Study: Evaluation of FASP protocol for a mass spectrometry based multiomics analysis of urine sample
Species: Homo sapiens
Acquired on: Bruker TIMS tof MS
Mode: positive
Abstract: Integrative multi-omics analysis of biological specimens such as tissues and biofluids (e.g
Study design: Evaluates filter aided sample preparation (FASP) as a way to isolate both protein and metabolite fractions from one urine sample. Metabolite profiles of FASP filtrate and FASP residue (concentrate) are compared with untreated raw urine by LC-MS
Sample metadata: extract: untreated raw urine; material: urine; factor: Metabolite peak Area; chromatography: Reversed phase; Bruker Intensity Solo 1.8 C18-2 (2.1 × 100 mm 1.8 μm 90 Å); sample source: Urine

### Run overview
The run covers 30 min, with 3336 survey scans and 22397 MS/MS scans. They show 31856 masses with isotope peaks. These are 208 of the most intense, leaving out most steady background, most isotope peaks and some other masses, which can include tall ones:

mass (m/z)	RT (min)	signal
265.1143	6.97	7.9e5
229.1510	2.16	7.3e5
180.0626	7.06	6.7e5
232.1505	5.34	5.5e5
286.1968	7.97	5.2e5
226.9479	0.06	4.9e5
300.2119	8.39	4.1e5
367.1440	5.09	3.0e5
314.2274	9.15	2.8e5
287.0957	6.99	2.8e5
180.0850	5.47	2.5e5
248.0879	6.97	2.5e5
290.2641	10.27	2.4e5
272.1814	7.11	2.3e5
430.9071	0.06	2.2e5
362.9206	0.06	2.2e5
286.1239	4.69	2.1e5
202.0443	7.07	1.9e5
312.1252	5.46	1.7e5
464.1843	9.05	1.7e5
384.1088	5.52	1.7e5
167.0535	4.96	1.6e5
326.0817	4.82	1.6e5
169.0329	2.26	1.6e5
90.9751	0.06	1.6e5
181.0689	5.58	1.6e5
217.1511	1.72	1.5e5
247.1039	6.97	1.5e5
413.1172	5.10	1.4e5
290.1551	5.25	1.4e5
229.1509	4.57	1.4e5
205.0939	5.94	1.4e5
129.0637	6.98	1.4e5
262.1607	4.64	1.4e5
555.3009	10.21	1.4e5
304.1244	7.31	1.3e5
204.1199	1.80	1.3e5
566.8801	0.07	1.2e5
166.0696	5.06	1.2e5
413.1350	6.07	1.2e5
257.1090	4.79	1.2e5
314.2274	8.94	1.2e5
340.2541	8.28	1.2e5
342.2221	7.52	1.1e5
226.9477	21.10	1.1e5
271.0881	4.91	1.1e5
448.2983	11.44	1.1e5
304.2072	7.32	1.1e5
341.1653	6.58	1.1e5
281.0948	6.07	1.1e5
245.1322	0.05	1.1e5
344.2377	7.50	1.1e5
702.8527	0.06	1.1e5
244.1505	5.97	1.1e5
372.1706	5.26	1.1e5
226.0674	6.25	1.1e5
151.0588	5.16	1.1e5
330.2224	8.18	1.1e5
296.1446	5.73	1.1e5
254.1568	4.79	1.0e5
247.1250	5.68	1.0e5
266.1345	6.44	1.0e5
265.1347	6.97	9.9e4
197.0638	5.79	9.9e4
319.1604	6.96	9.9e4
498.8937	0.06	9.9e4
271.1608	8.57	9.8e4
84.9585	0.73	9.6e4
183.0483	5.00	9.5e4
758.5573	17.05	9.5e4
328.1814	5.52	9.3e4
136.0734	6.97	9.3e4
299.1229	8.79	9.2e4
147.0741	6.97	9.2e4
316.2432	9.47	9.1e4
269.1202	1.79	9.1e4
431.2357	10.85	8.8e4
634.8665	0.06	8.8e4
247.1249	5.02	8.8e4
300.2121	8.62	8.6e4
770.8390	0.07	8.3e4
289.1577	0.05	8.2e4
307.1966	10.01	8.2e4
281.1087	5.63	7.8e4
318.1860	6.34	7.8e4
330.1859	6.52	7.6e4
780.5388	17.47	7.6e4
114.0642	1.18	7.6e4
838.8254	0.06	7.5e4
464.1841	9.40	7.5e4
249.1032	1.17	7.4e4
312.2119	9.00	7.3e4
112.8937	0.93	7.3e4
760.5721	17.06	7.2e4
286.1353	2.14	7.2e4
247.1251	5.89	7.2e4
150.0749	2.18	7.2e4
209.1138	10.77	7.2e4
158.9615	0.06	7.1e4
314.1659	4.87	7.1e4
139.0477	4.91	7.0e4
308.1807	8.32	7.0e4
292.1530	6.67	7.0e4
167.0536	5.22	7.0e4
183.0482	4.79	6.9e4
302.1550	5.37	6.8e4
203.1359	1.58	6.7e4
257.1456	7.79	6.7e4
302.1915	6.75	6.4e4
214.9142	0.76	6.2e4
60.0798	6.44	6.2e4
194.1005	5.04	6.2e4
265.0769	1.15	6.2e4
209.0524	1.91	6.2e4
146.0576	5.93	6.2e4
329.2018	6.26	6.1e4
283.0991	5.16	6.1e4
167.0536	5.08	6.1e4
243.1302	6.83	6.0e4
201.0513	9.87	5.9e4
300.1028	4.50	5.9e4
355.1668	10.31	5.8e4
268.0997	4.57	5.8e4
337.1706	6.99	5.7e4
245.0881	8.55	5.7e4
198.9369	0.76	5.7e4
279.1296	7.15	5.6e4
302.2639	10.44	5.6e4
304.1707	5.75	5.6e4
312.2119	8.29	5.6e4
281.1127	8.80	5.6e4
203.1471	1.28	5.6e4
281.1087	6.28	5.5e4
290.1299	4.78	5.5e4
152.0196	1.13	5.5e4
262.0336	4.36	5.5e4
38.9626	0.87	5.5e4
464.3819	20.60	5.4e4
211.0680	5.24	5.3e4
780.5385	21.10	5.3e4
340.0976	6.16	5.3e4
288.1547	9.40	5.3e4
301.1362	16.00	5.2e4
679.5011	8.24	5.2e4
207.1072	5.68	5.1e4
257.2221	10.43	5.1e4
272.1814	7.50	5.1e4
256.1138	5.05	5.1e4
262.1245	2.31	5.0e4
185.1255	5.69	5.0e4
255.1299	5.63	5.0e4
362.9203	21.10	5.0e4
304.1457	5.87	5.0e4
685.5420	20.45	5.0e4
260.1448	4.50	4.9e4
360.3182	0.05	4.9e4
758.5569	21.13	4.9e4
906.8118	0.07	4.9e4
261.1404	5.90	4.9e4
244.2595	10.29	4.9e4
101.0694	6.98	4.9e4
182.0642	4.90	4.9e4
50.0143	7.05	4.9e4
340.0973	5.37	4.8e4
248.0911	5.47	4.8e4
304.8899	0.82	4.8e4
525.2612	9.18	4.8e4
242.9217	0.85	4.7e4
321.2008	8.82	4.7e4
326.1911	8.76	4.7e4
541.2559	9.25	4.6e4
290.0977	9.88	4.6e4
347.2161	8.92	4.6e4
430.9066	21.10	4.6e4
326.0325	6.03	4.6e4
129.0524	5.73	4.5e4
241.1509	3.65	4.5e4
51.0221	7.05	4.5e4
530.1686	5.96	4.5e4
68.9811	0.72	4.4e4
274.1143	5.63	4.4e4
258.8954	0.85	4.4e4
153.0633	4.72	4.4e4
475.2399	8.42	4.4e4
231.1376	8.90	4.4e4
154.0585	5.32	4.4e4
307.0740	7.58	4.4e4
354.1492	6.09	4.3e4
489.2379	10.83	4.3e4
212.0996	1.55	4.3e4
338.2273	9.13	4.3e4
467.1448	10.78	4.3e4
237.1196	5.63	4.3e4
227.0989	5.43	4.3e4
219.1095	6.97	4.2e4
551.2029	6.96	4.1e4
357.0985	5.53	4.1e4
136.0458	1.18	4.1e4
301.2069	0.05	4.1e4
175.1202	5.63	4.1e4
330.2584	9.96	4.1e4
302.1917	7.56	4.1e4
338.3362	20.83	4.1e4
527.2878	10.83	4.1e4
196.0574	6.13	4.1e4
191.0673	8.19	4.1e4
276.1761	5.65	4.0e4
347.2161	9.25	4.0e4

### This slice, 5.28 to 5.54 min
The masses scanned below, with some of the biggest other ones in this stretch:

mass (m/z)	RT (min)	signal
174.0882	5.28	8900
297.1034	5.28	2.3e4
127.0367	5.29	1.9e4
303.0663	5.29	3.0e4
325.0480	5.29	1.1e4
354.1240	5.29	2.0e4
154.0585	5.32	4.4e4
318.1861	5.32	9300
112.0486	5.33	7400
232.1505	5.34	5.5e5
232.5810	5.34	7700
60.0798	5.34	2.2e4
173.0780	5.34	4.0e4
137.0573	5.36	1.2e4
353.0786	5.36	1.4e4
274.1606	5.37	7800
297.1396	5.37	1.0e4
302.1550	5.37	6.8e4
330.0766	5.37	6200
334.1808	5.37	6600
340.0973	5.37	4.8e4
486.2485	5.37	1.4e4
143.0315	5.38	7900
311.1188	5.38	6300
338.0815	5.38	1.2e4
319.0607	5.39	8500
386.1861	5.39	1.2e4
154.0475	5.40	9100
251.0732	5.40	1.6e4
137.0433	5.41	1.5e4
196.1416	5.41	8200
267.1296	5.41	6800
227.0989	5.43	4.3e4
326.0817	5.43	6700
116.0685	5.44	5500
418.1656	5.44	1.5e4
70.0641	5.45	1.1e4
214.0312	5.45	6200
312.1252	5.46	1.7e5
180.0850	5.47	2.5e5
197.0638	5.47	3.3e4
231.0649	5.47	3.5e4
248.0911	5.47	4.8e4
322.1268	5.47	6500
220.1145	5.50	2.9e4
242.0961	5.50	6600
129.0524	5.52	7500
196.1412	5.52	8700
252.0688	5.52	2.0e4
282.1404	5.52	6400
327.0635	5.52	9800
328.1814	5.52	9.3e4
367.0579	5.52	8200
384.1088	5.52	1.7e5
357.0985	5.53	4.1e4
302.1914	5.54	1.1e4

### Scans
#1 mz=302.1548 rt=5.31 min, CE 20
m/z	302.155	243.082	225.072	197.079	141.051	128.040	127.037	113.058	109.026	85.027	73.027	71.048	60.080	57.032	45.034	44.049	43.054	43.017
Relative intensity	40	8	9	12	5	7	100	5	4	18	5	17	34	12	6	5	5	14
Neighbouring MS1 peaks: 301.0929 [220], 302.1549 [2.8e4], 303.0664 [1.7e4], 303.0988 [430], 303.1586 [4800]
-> C14H24NO6+; most likely C14H23NO6 as [M+H]+. No structure assigned. Estimated probability 0.91. Likely class: Fatty Acyls.
Annotated peaks:
43.017 C2H3O+
43.054 C3H7+
44.049 C2H6N+
45.034 C2H5O+
57.032 C3H5O+
60.080 C3H10N+
71.048 C4H7O+
73.027 C3H5O2+
85.027 C4H5O2+
113.058 C6H9O2+
127.037 C6H7O3+
197.079 C10H13O4+
302.155 C14H24NO6+ precursor

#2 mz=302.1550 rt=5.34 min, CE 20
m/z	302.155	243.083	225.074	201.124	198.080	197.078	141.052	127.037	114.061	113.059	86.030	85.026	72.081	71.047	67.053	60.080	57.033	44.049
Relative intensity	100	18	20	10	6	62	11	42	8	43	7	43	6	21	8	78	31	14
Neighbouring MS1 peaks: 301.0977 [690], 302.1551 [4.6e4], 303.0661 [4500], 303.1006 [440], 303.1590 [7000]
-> C14H24NO6+; most likely C14H23NO6 as [M+H]+. No structure assigned. Estimated probability 0.88.
Annotated peaks:
44.049 C2H6N+
57.033 C3H5O+
60.080 C3H10N+
67.053 C5H7+
71.047 C4H7O+
72.081 C4H10N+
85.026 C4H5O2+
113.059 C6H9O2+
127.037 C6H7O3+
197.078 C10H13O4+
225.074 C11H13O5+
243.083 C11H15O6+ loss of C3H9N
302.155 C14H24NO6+ precursor

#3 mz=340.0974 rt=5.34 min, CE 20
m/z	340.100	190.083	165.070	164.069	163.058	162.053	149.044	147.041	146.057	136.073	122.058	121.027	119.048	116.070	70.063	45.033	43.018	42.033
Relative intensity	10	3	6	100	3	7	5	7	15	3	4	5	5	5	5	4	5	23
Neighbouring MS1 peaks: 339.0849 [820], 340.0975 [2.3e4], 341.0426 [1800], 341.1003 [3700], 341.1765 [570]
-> C15H18NO8+; most likely C15H17NO8 as [M+H]+. No structure assigned. Estimated probability 0.87.
Annotated peaks:
42.033 C2H4N+
43.018 C2H3O+
45.033 C2H5O+
70.063 C4H8N+
116.070 C5H10NO2+
119.048 C8H7O+
121.027 C7H5O2+
149.044 C5H9O5+
162.053 C9H8NO2+
164.069 C9H10NO2+
340.100 C15H18NO8+ precursor

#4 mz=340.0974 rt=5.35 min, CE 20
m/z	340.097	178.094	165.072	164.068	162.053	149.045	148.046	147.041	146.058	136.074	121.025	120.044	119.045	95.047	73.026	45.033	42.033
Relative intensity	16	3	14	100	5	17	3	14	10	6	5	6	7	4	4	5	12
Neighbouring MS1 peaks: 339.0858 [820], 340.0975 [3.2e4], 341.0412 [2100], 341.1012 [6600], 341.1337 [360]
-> C15H18NO8+; most likely C15H17NO8 as [M+H]+. No structure assigned. Estimated probability 0.82.
Annotated peaks:
42.033 C2H4N+
45.033 C2H5O+
73.026 C3H5O2+
120.044 C7H6NO+
136.074 C8H10NO+
146.058 C9H8NO+
149.045 C5H9O5+
162.053 C9H8NO2+
340.097 C15H18NO8+ precursor

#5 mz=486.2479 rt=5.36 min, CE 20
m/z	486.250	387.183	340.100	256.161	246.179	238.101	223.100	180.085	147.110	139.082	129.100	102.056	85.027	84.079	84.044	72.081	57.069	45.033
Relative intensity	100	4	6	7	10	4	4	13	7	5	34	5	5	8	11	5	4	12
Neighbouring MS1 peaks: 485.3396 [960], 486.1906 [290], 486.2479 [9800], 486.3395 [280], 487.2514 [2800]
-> Tentative composition C21H36N5O8+. This scan alone may not settle the call. Estimated probability 0.76.
Annotated peaks:
45.033 C2H5O+
57.069 C4H9+
72.081 C4H10N+
84.044 C4H6NO+
84.079 C5H10N+
85.027 C4H5O2+
102.056 C4H8NO2+
223.100 C6H15N4O5+
238.101 C7H16N3O6+
246.179 C11H24N3O3+
256.161 C7H22N5O5+
340.100 C15H18NO8+
387.183 C16H27N4O7+ loss of C5H9NO
486.250 C21H36N5O8+ precursor

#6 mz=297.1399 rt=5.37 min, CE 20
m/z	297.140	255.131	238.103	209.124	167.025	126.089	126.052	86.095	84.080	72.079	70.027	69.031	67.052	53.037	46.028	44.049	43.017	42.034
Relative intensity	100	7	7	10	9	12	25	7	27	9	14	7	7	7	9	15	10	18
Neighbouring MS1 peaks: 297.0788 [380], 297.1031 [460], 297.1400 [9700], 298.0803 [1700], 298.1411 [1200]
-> Tentative composition C14H21N2O5+. This ion alone may not settle the call. Estimated probability 0.64.
Annotated peaks:
42.034 C2H4N+
43.017 C2H3O+
44.049 C2H6N+
46.028 CH4NO+
53.037 C4H5+
67.052 C5H7+
70.027 C3H4NO+
72.079 C4H10N+
84.080 C5H10N+
86.095 C5H12N+
126.089 C7H12NO+
238.103 C12H16NO4+ loss of C2H5NO
255.131 C12H19N2O4+ loss of C2H2O
297.140 C14H21N2O5+ precursor

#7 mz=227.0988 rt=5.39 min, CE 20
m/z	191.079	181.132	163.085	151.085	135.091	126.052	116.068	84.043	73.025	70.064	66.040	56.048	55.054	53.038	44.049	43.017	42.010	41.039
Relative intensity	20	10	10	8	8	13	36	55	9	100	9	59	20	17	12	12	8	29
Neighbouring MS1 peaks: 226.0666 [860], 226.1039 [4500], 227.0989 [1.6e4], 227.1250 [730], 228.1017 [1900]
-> C10H15N2O4+; most likely C10H14N2O4 as [M+H]+. No structure assigned. Estimated probability 0.82.
Annotated peaks:
41.039 C3H5+
43.017 C2H3O+
44.049 C2H6N+
53.038 C4H5+
55.054 C4H7+
56.048 C3H6N+
70.064 C4H8N+
84.043 C4H6NO+
126.052 C6H8NO2+
135.091 C8H11N2+ loss of C2H4O4
151.085 C8H11N2O+ loss of C2H4O3
163.085 C9H11N2O+ loss of CH2O2 + H2O
191.079 C10H11N2O2+ loss of 2 H2O

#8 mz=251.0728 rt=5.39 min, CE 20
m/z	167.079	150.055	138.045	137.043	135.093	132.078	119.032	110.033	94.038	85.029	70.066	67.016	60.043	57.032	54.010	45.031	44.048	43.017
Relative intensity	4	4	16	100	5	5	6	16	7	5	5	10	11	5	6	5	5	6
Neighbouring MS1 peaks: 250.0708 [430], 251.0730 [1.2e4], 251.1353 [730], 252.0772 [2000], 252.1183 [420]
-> C10H11N4O4+; most likely C10H10N4O4 as [M+H]+. No structure assigned. This scan alone may not settle the call. Estimated probability 0.87.
Annotated peaks:
43.017 C2H3O+
44.048 C2H6N+
70.066 C4H8N+
85.029 C4H5O2+
94.038 C4H4N3+
110.033 C4H4N3O+
119.032 C4H7O4+
135.093 C8H11N2+
150.055 C8H8NO2+
167.079 C8H11N2O2+ loss of C2N2O2
Candidates for C10H10N4O4 [M+H]+, with the chance of each:
O=c1[nH]cnc2c1ncn2C1OC(CO)=CC1O, p=14%
O=c1[nH]cnc2c1ncn2C1OC(CO)C2OC21, p=5%
O=c1[nH]cnc2c1ncn2C1C=C(O)C(CO)O1 (in silico), p=4%
other, p=77%

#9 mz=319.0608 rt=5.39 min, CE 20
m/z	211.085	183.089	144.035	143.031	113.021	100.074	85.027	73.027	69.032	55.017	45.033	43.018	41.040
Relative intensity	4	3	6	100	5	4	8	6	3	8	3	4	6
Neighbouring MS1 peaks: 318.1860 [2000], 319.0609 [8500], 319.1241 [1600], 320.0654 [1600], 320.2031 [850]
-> C12H15O10+; most likely C12H14O10 as [M+H]+. No structure assigned. This scan alone may not settle the call. Estimated probability 0.86.
Annotated peaks:
41.040 C3H5+
43.018 C2H3O+
55.017 C3H3O+
73.027 C3H5O2+
85.027 C4H5O2+
113.021 C5H5O3+
143.031 C6H7O4+

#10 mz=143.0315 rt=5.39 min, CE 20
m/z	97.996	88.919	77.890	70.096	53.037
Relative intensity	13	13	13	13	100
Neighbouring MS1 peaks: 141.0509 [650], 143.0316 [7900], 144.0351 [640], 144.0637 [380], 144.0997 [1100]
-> Appears at about the same time as scan 9, whose fragments include this mass, so it may be a piece broken off in the ion source. From this scan alone: Ion formula C6H7O4+; adduct and structure open. This scan alone may not settle the call. Estimated probability 0.93.
Annotated peaks:
53.037 C4H5+ loss of C2H2O4

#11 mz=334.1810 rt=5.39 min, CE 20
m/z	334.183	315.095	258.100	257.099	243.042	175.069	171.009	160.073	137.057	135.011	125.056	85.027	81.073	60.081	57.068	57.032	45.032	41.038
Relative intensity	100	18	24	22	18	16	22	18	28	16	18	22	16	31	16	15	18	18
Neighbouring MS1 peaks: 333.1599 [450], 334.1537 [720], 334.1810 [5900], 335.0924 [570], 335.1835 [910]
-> By mass alone: 60.081 C3H10N+, 57.068 C4H9+, 57.032 C3H5O+, 45.032 C2H5O+, 41.038 C3H5+.

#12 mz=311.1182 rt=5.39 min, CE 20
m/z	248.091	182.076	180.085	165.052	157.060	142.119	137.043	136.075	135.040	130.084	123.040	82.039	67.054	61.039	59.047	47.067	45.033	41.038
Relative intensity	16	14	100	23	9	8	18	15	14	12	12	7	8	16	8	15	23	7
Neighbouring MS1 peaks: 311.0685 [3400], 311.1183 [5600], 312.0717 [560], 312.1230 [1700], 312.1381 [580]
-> Tentative composition C12H20N2NaO6+. The call may need more than this one scan. Estimated probability 0.61.
Annotated peaks:
41.038 C3H5+
45.033 C2H5O+
67.054 C5H7+
130.084 C6H12NO2+
136.075 C8H10NO+
137.043 C4H9O5+
157.060 C6H9N2O3+
180.085 C6H14NO5+
182.076 C7H13NNaO3+
248.091 C11H15NNaO4+ loss of CH5NO2
Candidates for C12H20N2O6 [M+Na]+, with the chance of each:
CC(=O)NC(CCC(=O)NC(C(=O)O)C(C)C)C(=O)O (in silico), p=10%
CCCC(NC(=O)CCC(NC(C)=O)C(=O)O)C(=O)O, p=5%
other, p=85%

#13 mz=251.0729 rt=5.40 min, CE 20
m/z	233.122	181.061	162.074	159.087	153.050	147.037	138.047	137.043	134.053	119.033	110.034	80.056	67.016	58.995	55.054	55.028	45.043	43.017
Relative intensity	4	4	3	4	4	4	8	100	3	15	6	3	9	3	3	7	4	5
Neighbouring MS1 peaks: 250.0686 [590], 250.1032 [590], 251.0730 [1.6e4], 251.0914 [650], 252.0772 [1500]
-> C10H11N4O4+; most likely C10H10N4O4 as [M+H]+. No structure assigned. This scan alone may not settle the call. Estimated probability 0.87.
Annotated peaks:
43.017 C2H3O+
55.028 C2H3N2+
110.034 C4H4N3O+
181.061 C8H9N2O3+ loss of C2H2N2O
Candidates for C10H10N4O4 [M+H]+, with the chance of each:
O=c1[nH]cnc2c1ncn2C1OC(CO)=CC1O, p=14%
O=c1[nH]cnc2c1ncn2C1OC(CO)C2OC21, p=5%
O=c1[nH]cnc2c1ncn2C1C=C(O)C(CO)O1 (in silico), p=4%
other, p=77%

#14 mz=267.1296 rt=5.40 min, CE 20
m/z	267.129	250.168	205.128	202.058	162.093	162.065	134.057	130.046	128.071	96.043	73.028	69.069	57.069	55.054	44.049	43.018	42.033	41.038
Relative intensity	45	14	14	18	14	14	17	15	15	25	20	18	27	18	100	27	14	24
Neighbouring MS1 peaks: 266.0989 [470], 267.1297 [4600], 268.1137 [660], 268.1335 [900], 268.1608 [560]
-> By mass alone: 73.028 C3H5O2+, 69.069 C5H9+, 57.069 C4H9+, 55.054 C4H7+, 44.049 C2H6N+, 43.018 C2H3O+, 42.033 C2H4N+, 41.038 C3H5+. Formula candidates: C13H19N2O4+, score 0.34.

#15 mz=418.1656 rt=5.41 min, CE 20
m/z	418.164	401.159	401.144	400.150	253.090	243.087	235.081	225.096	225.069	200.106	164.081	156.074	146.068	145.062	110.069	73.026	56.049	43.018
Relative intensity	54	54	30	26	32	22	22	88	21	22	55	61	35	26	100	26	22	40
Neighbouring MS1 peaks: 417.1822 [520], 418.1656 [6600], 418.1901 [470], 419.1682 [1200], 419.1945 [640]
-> By mass alone: 73.026 C3H5O2+, 56.049 C3H6N+, 43.018 C2H3O+.

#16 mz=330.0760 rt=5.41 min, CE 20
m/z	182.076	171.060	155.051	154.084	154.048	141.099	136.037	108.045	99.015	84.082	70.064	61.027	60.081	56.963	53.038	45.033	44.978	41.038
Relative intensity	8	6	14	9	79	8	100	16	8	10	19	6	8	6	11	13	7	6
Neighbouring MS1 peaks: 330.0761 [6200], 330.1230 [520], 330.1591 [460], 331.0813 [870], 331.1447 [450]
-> Tentative composition C13H16NO9+. This scan alone may not settle the call. Estimated probability 0.73.
Annotated peaks:
41.038 C3H5+
45.033 C2H5O+
53.038 C4H5+
60.081 C3H10N+
61.027 C2H5O2+
70.064 C4H8N+
84.082 C5H10N+
108.045 C6H6NO+
154.048 C7H8NO3+
154.084 C8H12NO2+

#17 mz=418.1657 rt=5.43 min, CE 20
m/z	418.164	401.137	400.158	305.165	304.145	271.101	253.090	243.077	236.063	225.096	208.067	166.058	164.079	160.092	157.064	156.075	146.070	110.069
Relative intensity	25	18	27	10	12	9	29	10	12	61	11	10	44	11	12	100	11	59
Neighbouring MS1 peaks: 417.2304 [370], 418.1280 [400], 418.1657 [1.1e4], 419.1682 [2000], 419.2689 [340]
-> C19H24N5O6+; most likely C19H23N5O6 as [M+H]+. No structure assigned. This scan alone may not settle the call. Estimated probability 0.78.
Annotated peaks:
110.069 C5H8N3+
146.070 C8H8N3+
156.075 C6H10N3O2+
157.064 C11H9O+
164.079 C8H10N3O+
225.096 C9H13N4O3+
253.090 C10H13N4O4+
271.101 C10H15N4O5+
400.158 C19H22N5O5+ loss of H2O
Candidates for C19H23N5O6 [M+H]+, with the chance of each:
NC(CC(=O)O)C(=O)NC(Cc1cnc[nH]1)C(=O)NC(Cc1ccccc1)C(=O)O, p=30%
other, p=70%

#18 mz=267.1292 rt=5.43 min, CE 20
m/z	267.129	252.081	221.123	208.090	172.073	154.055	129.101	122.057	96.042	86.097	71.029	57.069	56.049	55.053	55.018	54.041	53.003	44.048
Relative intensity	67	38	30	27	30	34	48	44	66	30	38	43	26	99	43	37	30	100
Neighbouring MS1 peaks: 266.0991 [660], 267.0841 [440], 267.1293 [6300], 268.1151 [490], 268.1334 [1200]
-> Losses from the precursor: CH2O2 to 221.123. By mass alone: 86.097 C5H12N+, 57.069 C4H9+, 56.049 C3H6N+, 55.053 C4H7+, 55.018 C3H3O+, 44.048 C2H6N+. Formula candidates: C13H19N2O4+, score 0.19.

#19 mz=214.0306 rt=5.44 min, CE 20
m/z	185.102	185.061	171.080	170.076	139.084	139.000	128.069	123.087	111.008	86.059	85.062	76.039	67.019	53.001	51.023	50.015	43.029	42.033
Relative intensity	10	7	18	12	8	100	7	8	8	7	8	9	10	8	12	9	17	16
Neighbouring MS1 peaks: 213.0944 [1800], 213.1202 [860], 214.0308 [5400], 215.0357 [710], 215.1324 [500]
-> Losses from the precursor: C2H5NO2 to 139.000. By mass alone: 86.059 C4H8NO+, 76.039 C2H6NO2+, 67.019 C4H3O+, 42.033 C2H4N+. Formula candidates: C6H7F3NO4+, score 0.19.

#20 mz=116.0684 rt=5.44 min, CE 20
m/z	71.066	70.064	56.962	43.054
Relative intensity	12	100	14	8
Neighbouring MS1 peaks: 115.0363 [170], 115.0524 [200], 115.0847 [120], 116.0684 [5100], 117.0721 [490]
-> Tentatively Proline, O=C(O)C1CCCN1 or a related isomer (C5H9NO2, [M+H]+). Estimated probability 0.62.
Annotated peaks:
43.054 C3H7+ loss of C2H3NO2
70.064 C4H8N+ loss of CH2O2
Candidates for C5H9NO2 [M+H]+, with the chance of each:
Proline, O=C(O)C1CCCN1, p=45%
other, p=55%

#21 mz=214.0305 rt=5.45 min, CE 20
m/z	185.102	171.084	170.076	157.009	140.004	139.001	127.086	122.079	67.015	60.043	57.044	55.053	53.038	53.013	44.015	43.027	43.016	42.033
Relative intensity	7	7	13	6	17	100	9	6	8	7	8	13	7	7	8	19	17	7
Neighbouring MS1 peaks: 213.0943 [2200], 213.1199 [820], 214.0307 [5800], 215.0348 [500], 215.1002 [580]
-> Losses from the precursor: C2H5NO2 to 139.001. By mass alone: 60.043 C2H6NO+, 53.013 C2HN2+, 43.016 C2H3O+, 42.033 C2H4N+. Formula candidates: C6H7F3NO4+, score 0.17.

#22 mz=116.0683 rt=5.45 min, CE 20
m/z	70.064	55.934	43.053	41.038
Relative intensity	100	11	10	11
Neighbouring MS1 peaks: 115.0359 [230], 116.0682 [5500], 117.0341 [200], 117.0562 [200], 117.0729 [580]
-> Tentatively Proline, O=C(O)C1CCCN1 or a related isomer (C5H9NO2, [M+H]+). Estimated probability 0.59.
Annotated peaks:
41.038 C3H5+ loss of C2H5NO2
43.053 C3H7+ loss of C2H3NO2
70.064 C4H8N+ loss of CH2O2
Candidates for C5H9NO2 [M+H]+, with the chance of each:
Proline, O=C(O)C1CCCN1, p=40%
other, p=60%

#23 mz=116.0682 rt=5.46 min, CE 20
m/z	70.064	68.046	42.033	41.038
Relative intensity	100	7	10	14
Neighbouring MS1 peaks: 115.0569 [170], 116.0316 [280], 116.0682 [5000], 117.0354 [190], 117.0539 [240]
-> [M+H]+ of C5H9NO2; best candidate, uncertain: Proline, O=C(O)C1CCCN1. Estimated probability 0.60. Likely class: Carboxylic acids and derivatives.
Annotated peaks:
41.038 C3H5+ loss of C2H5NO2
42.033 C2H4N+ loss of C3H6O2
70.064 C4H8N+ loss of CH2O2
Candidates for C5H9NO2 [M+H]+, with the chance of each:
Proline, O=C(O)C1CCCN1, p=60%
other, p=40%

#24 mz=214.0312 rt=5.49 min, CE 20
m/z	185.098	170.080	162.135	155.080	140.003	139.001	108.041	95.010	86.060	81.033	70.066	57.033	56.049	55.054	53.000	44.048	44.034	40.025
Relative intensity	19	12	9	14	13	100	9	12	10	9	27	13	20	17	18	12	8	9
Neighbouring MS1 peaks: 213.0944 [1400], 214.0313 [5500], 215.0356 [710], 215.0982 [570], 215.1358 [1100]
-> Losses from the precursor: C2H5NO2 to 139.001. By mass alone: 86.060 C4H8NO+, 57.033 C3H5O+, 56.049 C3H6N+, 44.048 C2H6N+. Formula candidates: C8H8NO6+, score 0.39.

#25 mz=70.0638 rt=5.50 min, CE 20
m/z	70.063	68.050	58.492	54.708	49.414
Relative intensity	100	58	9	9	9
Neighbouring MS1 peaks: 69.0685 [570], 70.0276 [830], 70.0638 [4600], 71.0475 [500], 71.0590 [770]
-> Ion formula C4H8N+; adduct and structure open. This scan alone may not settle the call.

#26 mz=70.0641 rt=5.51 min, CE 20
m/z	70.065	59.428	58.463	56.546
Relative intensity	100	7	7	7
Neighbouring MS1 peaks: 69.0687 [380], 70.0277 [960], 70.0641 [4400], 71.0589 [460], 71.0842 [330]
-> Tentative composition C4H8N+. May be an in-source fragment.

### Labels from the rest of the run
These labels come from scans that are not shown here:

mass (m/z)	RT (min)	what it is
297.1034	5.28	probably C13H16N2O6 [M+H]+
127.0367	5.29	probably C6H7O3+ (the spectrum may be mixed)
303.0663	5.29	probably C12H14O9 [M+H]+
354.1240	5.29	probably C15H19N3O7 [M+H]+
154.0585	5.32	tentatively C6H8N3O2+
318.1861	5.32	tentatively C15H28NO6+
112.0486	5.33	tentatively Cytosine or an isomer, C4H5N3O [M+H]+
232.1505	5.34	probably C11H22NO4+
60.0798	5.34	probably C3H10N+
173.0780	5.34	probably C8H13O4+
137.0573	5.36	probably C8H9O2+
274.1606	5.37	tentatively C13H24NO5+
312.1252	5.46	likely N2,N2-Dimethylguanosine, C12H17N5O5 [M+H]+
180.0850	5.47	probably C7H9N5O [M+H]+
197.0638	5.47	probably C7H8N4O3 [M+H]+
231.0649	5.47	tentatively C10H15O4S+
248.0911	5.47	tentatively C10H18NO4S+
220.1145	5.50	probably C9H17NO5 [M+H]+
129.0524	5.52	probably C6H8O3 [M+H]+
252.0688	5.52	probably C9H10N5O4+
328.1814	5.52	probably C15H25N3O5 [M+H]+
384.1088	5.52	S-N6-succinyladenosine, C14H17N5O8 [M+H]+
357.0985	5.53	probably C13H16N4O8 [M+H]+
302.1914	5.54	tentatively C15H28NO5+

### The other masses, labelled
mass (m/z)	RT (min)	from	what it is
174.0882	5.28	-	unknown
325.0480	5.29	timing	probably [M+Na]+ of the molecule that gives 303.0663 (C12H14O9)
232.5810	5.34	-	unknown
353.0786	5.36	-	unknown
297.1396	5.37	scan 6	tentatively C14H21N2O5+
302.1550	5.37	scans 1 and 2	probably C14H23NO6 [M+H]+
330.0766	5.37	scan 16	tentatively C13H16NO9+
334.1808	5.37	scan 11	unknown
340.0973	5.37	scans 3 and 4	probably C15H17NO8 [M+H]+
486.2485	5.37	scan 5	tentatively C21H36N5O8+
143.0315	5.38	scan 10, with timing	C6H7O4+, probably an in-source fragment of the molecule that gives 319.0607 (C12H14O10)
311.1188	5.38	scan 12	tentatively C12H20N2NaO6+
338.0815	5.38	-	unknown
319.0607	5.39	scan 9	probably C12H14O10 [M+H]+
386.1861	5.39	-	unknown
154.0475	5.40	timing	probably an in-source fragment of the molecule that gives 330.0766 (tentatively C13H16NO9+)
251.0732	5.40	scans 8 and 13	probably C10H10N4O4 [M+H]+
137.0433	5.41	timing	probably an in-source fragment of the molecule that gives 251.0732 (C10H10N4O4)
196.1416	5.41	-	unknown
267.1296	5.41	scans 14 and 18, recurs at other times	unknown (perhaps background, or a peak's tail)
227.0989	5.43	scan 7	probably C10H14N2O4 [M+H]+
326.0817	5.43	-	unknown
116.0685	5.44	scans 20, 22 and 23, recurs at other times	tentatively Proline or an isomer, C5H9NO2 [M+H]+ (perhaps background, or a peak's tail)
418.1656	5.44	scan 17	probably C19H23N5O6 [M+H]+
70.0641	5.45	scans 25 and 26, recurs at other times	probably C4H8N+ (perhaps background, or a peak's tail)
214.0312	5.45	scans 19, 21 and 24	unknown
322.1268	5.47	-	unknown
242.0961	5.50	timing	probably [M+Na]+ of the molecule that gives 220.1145 (C9H17NO5)
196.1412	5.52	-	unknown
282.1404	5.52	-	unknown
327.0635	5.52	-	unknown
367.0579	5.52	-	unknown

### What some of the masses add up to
- At 5.29 min, 2 masses probably come from one molecule, C12H14O9: 303.0663 [M+H]+ and 325.0480 [M+Na]+.
- At 5.39 min, 2 masses probably come from one molecule, C12H14O10: 319.0607 [M+H]+ and 143.0315 fragment.
- At 5.40 min, 2 masses probably come from one molecule, C10H10N4O4: 251.0732 [M+H]+ and 137.0433 fragment.
- At 5.50 min, 2 masses probably come from one molecule, C9H17NO5: 220.1145 [M+H]+ and 242.0961 [M+Na]+.